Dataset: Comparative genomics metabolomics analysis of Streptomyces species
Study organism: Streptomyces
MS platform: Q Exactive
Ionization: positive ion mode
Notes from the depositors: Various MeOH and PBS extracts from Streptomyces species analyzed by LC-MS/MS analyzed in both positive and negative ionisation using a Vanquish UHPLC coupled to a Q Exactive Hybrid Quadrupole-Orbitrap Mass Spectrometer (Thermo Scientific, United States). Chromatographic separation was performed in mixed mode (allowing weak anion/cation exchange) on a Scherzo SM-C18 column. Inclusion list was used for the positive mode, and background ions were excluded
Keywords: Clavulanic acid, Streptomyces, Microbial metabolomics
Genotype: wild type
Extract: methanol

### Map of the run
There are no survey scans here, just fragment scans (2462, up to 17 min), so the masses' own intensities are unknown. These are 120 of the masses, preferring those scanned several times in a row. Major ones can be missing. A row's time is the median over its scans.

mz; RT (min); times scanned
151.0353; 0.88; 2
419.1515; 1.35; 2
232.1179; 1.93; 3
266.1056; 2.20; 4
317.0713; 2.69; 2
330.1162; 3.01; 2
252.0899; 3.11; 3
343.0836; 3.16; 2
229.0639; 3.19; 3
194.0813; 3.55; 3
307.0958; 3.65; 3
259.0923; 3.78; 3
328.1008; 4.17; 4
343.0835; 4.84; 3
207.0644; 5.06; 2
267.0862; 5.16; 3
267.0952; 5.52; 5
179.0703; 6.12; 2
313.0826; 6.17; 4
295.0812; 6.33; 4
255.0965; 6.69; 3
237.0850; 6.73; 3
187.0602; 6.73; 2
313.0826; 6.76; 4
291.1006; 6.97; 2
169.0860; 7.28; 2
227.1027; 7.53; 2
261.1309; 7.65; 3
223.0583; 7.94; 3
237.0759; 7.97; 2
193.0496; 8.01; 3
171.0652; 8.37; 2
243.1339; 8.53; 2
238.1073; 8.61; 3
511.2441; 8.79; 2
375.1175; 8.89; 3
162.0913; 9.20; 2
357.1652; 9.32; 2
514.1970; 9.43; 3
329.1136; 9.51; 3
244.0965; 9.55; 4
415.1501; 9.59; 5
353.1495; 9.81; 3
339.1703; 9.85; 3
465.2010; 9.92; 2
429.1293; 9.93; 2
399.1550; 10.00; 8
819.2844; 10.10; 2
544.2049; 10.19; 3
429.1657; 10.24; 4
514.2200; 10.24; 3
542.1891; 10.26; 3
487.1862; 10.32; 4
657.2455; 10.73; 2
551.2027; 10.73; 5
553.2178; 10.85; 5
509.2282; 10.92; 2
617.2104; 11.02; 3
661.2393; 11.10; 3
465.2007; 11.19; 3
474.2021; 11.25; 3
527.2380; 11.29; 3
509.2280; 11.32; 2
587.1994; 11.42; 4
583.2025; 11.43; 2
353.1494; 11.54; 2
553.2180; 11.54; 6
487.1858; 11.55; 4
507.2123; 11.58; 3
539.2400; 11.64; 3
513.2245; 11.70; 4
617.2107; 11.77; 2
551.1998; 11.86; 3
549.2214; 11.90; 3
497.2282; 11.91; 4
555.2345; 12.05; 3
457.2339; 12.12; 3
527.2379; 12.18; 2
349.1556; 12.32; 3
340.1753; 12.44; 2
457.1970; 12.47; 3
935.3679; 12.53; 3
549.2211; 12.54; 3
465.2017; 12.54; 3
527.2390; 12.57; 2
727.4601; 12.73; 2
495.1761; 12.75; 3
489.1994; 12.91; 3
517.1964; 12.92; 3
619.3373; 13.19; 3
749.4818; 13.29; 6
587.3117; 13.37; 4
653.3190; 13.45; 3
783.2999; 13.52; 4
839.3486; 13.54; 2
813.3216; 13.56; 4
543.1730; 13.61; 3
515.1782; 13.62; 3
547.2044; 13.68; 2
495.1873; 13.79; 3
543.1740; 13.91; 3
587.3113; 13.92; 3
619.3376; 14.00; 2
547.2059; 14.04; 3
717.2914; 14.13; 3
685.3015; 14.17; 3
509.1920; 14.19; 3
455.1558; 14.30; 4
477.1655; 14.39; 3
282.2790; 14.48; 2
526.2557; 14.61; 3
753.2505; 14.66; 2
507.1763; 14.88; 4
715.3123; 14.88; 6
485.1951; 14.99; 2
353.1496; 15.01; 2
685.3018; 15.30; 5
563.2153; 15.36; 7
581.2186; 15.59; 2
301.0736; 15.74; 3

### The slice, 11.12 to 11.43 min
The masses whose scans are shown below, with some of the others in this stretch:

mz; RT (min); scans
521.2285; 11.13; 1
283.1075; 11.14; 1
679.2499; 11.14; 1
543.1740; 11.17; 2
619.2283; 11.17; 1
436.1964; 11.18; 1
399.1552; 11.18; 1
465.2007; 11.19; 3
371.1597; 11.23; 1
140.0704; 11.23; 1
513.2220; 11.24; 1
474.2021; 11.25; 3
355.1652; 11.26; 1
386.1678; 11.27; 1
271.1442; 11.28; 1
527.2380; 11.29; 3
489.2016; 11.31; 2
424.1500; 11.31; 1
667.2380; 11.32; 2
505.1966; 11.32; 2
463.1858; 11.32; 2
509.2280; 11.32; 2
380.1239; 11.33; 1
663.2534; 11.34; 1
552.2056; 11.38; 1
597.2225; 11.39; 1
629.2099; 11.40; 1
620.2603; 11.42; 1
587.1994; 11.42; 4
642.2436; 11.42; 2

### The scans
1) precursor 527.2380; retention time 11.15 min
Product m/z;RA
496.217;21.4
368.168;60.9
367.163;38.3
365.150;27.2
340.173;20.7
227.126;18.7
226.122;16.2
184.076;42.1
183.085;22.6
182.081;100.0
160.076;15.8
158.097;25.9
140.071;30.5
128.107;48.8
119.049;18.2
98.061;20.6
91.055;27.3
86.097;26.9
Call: Small ions: 158.097 C11H12N+, 140.071 C7H10NO2+, 128.107 C7H14NO+, 98.061 C5H8NO+, 91.055 C7H7+, 86.097 C5H12N+. Formula: undetermined. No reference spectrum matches.

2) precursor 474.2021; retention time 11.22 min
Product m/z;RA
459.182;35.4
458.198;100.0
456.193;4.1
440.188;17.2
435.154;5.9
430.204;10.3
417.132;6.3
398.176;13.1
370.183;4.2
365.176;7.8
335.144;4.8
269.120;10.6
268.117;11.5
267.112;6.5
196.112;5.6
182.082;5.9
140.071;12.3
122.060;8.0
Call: Small ions: 140.071 C7H10NO2+, 122.060 C7H8NO+. Formula: undetermined. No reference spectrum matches.

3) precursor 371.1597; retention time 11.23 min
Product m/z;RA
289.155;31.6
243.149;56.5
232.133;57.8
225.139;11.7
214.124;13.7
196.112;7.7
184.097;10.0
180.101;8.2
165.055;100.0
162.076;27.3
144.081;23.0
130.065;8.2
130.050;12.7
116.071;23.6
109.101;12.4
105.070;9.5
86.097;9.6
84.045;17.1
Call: Small ions: 144.081 C10H10N+, 130.065 C9H8N+, 130.050 C5H8NO3+, 116.071 C5H10NO2+, 109.101 C8H13+, 105.070 C8H9+, 86.097 C5H12N+, 84.045 C4H6NO+. Tentative formulas, best first: C20H23N2O5+, score 0.38. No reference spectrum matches.

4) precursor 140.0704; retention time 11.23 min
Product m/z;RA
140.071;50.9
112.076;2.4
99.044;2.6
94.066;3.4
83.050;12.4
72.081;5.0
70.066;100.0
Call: Ion formula C7H10NO2+; adduct and structure open. (p = 1.00).
Possible structures (probability):
- N-acetylproline, CC(=O)N1CCCC1C(=O)O as [M+H-H2O]+ (0.13)
- C=C1OC(=O)N2CCCC12 as [M+H]+ (0.03)
- something else (0.84)
Peak formulas, by exact mass:
- 140.071 = C7H10NO2+ precursor
- 83.050 = C5H7O+ loss of C2H3NO
- 70.066 = C4H8N+ loss of C3H2O2

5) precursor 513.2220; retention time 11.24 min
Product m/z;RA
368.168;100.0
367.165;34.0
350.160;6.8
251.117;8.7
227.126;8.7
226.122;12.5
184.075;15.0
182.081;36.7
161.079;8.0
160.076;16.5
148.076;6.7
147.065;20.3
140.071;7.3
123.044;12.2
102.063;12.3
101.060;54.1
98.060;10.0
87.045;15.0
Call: Precursor loses C6H10O4 to 367.165. Small ions: 160.076 C10H10NO+, 148.076 C9H10NO+, 147.065 C6H11O4+, 140.071 C7H10NO2+, 123.044 C7H7O2+, 101.060 C5H9O2+, 98.060 C5H8NO+, 87.045 C4H7O2+. Formula: undetermined. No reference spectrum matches.

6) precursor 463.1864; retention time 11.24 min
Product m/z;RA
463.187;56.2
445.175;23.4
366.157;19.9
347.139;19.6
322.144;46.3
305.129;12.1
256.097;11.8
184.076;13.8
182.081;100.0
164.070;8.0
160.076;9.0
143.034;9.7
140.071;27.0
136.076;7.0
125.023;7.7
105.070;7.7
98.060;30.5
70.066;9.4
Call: Tentative composition C26H27N2O6+. This ion alone may not settle the call. (p = 0.68).
Peak formulas, by exact mass:
- 463.187 = C26H27N2O6+ precursor
- 366.157 = C21H22N2O4+•
- 347.139 = C21H19N2O3+ loss of C5H8O3
- 322.144 = C20H20NO3+ loss of C6H7NO3
- 305.129 = C19H17N2O2+ loss of C7H10O4
- 256.097 = C15H14NO3+
- 184.076 = C12H10NO+
- 182.081 = C9H12NO3+
- 164.070 = C9H10NO2+
- 160.076 = C10H10NO+
- 143.034 = C6H7O4+
- 140.071 = C7H10NO2+
- 136.076 = C8H10NO+
- 125.023 = C6H5O3+
- 105.070 = C8H9+
- 98.060 = C5H8NO+
- 70.066 = C4H8N+

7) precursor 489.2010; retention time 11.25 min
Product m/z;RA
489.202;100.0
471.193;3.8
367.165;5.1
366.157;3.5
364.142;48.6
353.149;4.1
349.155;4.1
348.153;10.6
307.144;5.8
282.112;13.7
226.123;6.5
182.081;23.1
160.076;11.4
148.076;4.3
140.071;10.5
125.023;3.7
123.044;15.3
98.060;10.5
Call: Ion C28H29N2O6+, likely [M+H]+ of C28H28N2O6; structure open. (p = 0.79).
Peak formulas, by exact mass:
- 489.202 = C28H29N2O6+ precursor
- 471.193 = C28H27N2O5+ loss of H2O
- 367.165 = C21H23N2O4+ loss of C7H6O2
- 364.142 = C21H20N2O4+•
- 353.149 = C20H21N2O4+ loss of C8H8O2
- 282.112 = C17H16NO3+
- 226.123 = C15H16NO+
- 182.081 = C9H12NO3+
- 160.076 = C10H10NO+
- 148.076 = C9H10NO+
- 140.071 = C7H10NO2+
- 125.023 = C6H5O3+
- 123.044 = C7H7O2+
- 98.060 = C5H8NO+

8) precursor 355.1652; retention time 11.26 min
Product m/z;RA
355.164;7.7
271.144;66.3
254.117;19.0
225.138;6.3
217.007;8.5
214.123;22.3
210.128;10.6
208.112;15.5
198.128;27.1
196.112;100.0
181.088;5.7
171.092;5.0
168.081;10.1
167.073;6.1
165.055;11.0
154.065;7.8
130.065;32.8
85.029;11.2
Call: Ion C20H23N2O4+, likely [M+H]+ of C20H22N2O4; structure open. (p = 0.95).
Peak formulas, by exact mass:
- 355.164 = C20H23N2O4+ precursor
- 271.144 = C16H19N2O2+ loss of C4H4O2
- 254.117 = C16H16NO2+ loss of C4H7NO2
- 225.138 = C15H17N2+ loss of C5H6O4
- 214.123 = C14H16NO+ loss of C6H7NO3
- 210.128 = C15H16N+ loss of C5H7NO4
- 208.112 = C15H14N+ loss of C5H9NO4
- 198.128 = C14H16N+ loss of C6H7NO4
- 196.112 = C14H14N+ loss of C6H9NO4
- 171.092 = C11H11N2+ loss of C9H12O4
- 168.081 = C12H10N+ loss of C8H13NO4
- 165.055 = C9H9O3+ loss of C11H14N2O
- 154.065 = C11H8N+
- 130.065 = C9H8N+
- 85.029 = C4H5O2+

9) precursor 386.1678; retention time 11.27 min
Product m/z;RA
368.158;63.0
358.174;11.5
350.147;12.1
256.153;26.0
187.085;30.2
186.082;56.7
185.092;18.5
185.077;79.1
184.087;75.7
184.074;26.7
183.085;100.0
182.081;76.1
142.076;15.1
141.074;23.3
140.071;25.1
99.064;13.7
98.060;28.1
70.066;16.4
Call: Precursor loses H2O to 368.158, CO to 358.174, 2 H2O to 350.147. Small ions: 140.071 C7H10NO2+, 98.060 C5H8NO+. Formula: undetermined. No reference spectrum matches.

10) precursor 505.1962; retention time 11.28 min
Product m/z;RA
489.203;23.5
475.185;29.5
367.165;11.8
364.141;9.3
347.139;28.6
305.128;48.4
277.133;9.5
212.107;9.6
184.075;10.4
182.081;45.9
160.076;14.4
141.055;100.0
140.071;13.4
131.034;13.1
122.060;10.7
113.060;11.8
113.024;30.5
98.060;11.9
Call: Small ions: 160.076 C10H10NO+, 141.055 C7H9O3+, 140.071 C7H10NO2+, 131.034 C5H7O4+, 122.060 C7H8NO+, 113.060 C6H9O2+, 113.024 C5H5O3+, 98.060 C5H8NO+. Tentative formulas, best first: C20H33N4O9S+, score 0.16. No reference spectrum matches.

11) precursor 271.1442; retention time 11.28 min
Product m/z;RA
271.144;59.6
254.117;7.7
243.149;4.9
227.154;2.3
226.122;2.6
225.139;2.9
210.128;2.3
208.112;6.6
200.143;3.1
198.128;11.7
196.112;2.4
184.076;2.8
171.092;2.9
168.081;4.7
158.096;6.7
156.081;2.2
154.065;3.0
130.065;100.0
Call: Ion formula C16H19N2O2+; adduct and structure open. (p = 0.99).
Peak formulas, by exact mass:
- 271.144 = C16H19N2O2+ precursor
- 254.117 = C16H16NO2+ loss of NH3
- 243.149 = C15H19N2O+ loss of CO
- 208.112 = C15H14N+ loss of CH5NO2
- 198.128 = C14H16N+ loss of C2H3NO2
- 168.081 = C12H10N+ loss of C4H9NO2
- 158.096 = C11H12N+ loss of C5H7NO2
- 130.065 = C9H8N+ loss of C7H11NO2

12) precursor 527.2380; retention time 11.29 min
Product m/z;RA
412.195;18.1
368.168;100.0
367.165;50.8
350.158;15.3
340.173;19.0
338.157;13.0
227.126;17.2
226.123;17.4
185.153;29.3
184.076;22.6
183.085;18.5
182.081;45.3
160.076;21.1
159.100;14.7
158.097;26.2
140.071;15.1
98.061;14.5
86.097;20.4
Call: Small ions: 160.076 C10H10NO+, 158.097 C11H12N+, 140.071 C7H10NO2+, 98.061 C5H8NO+, 86.097 C5H12N+. Formula: undetermined. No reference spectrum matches.

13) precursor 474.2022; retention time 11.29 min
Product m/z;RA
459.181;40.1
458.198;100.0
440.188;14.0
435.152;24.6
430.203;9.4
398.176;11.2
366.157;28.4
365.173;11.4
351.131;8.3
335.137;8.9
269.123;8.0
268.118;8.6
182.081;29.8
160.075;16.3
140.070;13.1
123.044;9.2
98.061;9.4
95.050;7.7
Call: Small ions: 140.070 C7H10NO2+, 123.044 C7H7O2+, 98.061 C5H8NO+, 95.050 C6H7O+. Formula: undetermined. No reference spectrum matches.

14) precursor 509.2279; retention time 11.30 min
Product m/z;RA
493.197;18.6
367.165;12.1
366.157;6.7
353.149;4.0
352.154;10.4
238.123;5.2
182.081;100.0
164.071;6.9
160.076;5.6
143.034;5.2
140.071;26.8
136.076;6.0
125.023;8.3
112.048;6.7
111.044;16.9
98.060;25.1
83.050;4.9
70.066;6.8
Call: Tentative formulas, best first: C28H33N2O7+, score 0.60. Top candidate: [M+H]+ of C28H32N2O7. Assuming C28H33N2O7+: assigned product ions: 493.197 C27H29N2O7+, 367.165 C21H23N2O4+, 352.154 C21H22NO4+, 238.123 C16H16NO+, 182.081 C9H12NO3+, 164.071 C9H10NO2+, 160.076 C10H10NO+, 143.034 C6H7O4+, 140.071 C7H10NO2+, 136.076 C8H10NO+, 125.023 C6H5O3+, 111.044 C6H7O2+, 98.060 C5H8NO+, 83.050 C5H7O+, 70.066 C4H8N+. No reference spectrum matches.

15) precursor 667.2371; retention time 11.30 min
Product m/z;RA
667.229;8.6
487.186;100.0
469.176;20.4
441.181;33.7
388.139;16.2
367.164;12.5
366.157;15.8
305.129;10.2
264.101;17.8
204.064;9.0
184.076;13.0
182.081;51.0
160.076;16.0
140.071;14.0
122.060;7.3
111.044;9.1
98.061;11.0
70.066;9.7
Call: Small ions: 140.071 C7H10NO2+, 122.060 C7H8NO+, 111.044 C6H7O2+, 98.061 C5H8NO+. Formula: undetermined. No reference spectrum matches.

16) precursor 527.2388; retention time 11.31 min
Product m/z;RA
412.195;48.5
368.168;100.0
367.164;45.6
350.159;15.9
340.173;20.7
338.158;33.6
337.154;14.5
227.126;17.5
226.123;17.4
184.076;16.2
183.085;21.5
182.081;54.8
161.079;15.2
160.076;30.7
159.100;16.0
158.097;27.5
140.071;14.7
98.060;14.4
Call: Small ions: 160.076 C10H10NO+, 158.097 C11H12N+, 140.071 C7H10NO2+, 98.060 C5H8NO+. Formula: undetermined. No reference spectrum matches.

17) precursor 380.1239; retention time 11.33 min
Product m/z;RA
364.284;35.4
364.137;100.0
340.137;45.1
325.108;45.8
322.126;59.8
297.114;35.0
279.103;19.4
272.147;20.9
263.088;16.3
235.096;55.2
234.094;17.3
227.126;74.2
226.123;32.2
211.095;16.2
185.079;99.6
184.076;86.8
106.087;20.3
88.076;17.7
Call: Small ions: 106.087 C4H12NO2+, 88.076 C4H10NO+. Formula: undetermined. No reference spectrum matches.

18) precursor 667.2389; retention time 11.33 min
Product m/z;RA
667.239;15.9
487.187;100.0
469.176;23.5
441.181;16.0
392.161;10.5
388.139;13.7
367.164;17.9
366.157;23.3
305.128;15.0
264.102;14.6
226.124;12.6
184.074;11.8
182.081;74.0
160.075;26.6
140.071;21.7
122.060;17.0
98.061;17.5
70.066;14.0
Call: Small ions: 140.071 C7H10NO2+, 122.060 C7H8NO+, 98.061 C5H8NO+. Formula: undetermined. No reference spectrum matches.

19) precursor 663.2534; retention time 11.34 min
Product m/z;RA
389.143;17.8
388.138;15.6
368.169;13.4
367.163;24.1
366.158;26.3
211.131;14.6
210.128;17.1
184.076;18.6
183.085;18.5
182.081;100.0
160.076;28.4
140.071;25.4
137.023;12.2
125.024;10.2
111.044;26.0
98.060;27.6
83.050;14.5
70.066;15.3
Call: Small ions: 160.076 C10H10NO+, 140.071 C7H10NO2+, 137.023 C7H5O3+, 125.024 C6H5O3+, 111.044 C6H7O2+, 98.060 C5H8NO+, 83.050 C5H7O+. Tentative formulas, best first: C27H43N4O13S+, score 0.09. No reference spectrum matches.

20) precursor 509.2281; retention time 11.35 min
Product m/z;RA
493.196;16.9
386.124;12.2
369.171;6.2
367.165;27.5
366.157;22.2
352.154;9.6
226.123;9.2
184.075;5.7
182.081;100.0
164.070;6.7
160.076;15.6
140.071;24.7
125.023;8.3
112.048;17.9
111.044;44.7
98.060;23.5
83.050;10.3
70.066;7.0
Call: Small ions: 160.076 C10H10NO+, 140.071 C7H10NO2+, 125.023 C6H5O3+, 111.044 C6H7O2+, 98.060 C5H8NO+, 83.050 C5H7O+. Formula: undetermined. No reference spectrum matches.

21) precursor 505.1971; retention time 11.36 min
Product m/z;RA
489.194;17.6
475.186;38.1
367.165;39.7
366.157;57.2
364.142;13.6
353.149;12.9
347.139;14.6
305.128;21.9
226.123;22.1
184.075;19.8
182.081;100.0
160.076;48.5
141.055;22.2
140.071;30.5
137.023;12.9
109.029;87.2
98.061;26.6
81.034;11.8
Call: Tentative formulas, best first: C28H29N2O7+, score 0.72. Top candidate: [M+H]+ of C28H28N2O7. Assuming C28H29N2O7+: peaks explained: 475.186 C27H27N2O6+, 367.165 C21H23N2O4+, 305.128 C19H17N2O2+, 226.123 C15H16NO+, 184.075 C12H10NO+, 182.081 C9H12NO3+, 160.076 C10H10NO+, 141.055 C7H9O3+, 140.071 C7H10NO2+, 137.023 C7H5O3+, 109.029 C6H5O2+, 98.061 C5H8NO+, 81.034 C5H5O+. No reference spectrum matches.

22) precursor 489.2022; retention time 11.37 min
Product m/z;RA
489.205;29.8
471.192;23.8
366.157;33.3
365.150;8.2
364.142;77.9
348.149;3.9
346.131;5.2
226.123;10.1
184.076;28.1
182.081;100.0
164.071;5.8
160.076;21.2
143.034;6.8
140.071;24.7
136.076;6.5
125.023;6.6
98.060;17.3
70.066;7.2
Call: Ion C28H29N2O6+, likely [M+H]+ of C28H28N2O6; structure open. (p = 0.78).
Peak formulas, by exact mass:
- 489.205 = C28H29N2O6+ precursor
- 471.192 = C28H27N2O5+ loss of H2O
- 366.157 = C21H22N2O4+•
- 365.150 = C21H21N2O4+ loss of C7H8O2
- 364.142 = C21H20N2O4+•
- 226.123 = C15H16NO+
- 184.076 = C12H10NO+
- 182.081 = C9H12NO3+
- 164.071 = C9H10NO2+
- 160.076 = C10H10NO+
- 143.034 = C6H7O4+
- 140.071 = C7H10NO2+
- 136.076 = C8H10NO+
- 125.023 = C6H5O3+
- 98.060 = C5H8NO+
- 70.066 = C4H8N+

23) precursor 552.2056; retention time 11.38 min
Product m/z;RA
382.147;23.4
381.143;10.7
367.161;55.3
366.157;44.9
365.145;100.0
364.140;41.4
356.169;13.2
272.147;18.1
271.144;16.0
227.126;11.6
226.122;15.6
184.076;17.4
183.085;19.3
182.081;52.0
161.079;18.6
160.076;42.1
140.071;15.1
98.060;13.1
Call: Small ions: 160.076 C10H10NO+, 140.071 C7H10NO2+, 98.060 C5H8NO+. Formula: undetermined. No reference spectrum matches.

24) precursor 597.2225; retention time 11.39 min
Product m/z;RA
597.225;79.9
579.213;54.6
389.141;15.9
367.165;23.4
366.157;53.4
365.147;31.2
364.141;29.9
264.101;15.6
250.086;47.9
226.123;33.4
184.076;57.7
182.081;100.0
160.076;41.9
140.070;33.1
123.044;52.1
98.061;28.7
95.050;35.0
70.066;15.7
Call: Precursor loses H2O to 579.213. Tentative formulas, best first: C26H37N4O10S+, score 0.53. Top candidate: [M+H]+ of C26H36N4O10S. Assuming C26H37N4O10S+: peaks explained: 579.213 C26H35N4O9S+, 365.147 C16H21N4O6+, 264.101 C9H18N3O4S+, 182.081 C9H12NO3+, 160.076 C10H10NO+, 140.070 C7H10NO2+, 123.044 C7H7O2+, 98.061 C5H8NO+, 95.050 C6H7O+, 70.066 C4H8N+. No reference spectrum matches.

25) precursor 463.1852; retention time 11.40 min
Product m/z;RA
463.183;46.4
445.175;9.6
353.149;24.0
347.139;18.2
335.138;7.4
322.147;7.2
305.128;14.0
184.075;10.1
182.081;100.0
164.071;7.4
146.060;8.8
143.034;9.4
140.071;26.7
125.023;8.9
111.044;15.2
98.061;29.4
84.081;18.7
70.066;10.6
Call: Small ions: 146.060 C9H8NO+, 140.071 C7H10NO2+, 125.023 C6H5O3+, 111.044 C6H7O2+, 98.061 C5H8NO+, 84.081 C5H10N+. Formula: undetermined. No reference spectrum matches.

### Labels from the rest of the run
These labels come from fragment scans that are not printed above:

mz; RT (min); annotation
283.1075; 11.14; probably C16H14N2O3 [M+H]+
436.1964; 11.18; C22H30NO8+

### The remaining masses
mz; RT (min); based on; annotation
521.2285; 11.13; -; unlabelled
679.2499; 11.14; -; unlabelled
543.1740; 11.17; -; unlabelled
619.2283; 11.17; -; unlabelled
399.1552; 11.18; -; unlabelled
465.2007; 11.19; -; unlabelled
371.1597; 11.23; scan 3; unlabelled
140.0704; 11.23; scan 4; C7H10NO2+
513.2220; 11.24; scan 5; unlabelled
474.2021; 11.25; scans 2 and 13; unlabelled
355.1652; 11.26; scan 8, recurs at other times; probably C20H22N2O4 [M+H]+ (perhaps background, or a peak's tail)
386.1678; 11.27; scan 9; unlabelled
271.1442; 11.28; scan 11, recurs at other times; C16H19N2O2+ (perhaps background, or a peak's tail)
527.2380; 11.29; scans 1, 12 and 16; unlabelled
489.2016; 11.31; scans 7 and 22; probably C28H28N2O6 [M+H]+
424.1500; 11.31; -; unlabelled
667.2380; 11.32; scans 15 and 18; unlabelled
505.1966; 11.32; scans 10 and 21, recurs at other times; unlabelled (perhaps background, or a peak's tail)
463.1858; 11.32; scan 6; tentatively C26H27N2O6+
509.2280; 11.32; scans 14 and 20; unlabelled
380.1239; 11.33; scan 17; unlabelled
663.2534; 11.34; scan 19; unlabelled
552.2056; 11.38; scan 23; unlabelled
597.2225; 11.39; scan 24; unlabelled
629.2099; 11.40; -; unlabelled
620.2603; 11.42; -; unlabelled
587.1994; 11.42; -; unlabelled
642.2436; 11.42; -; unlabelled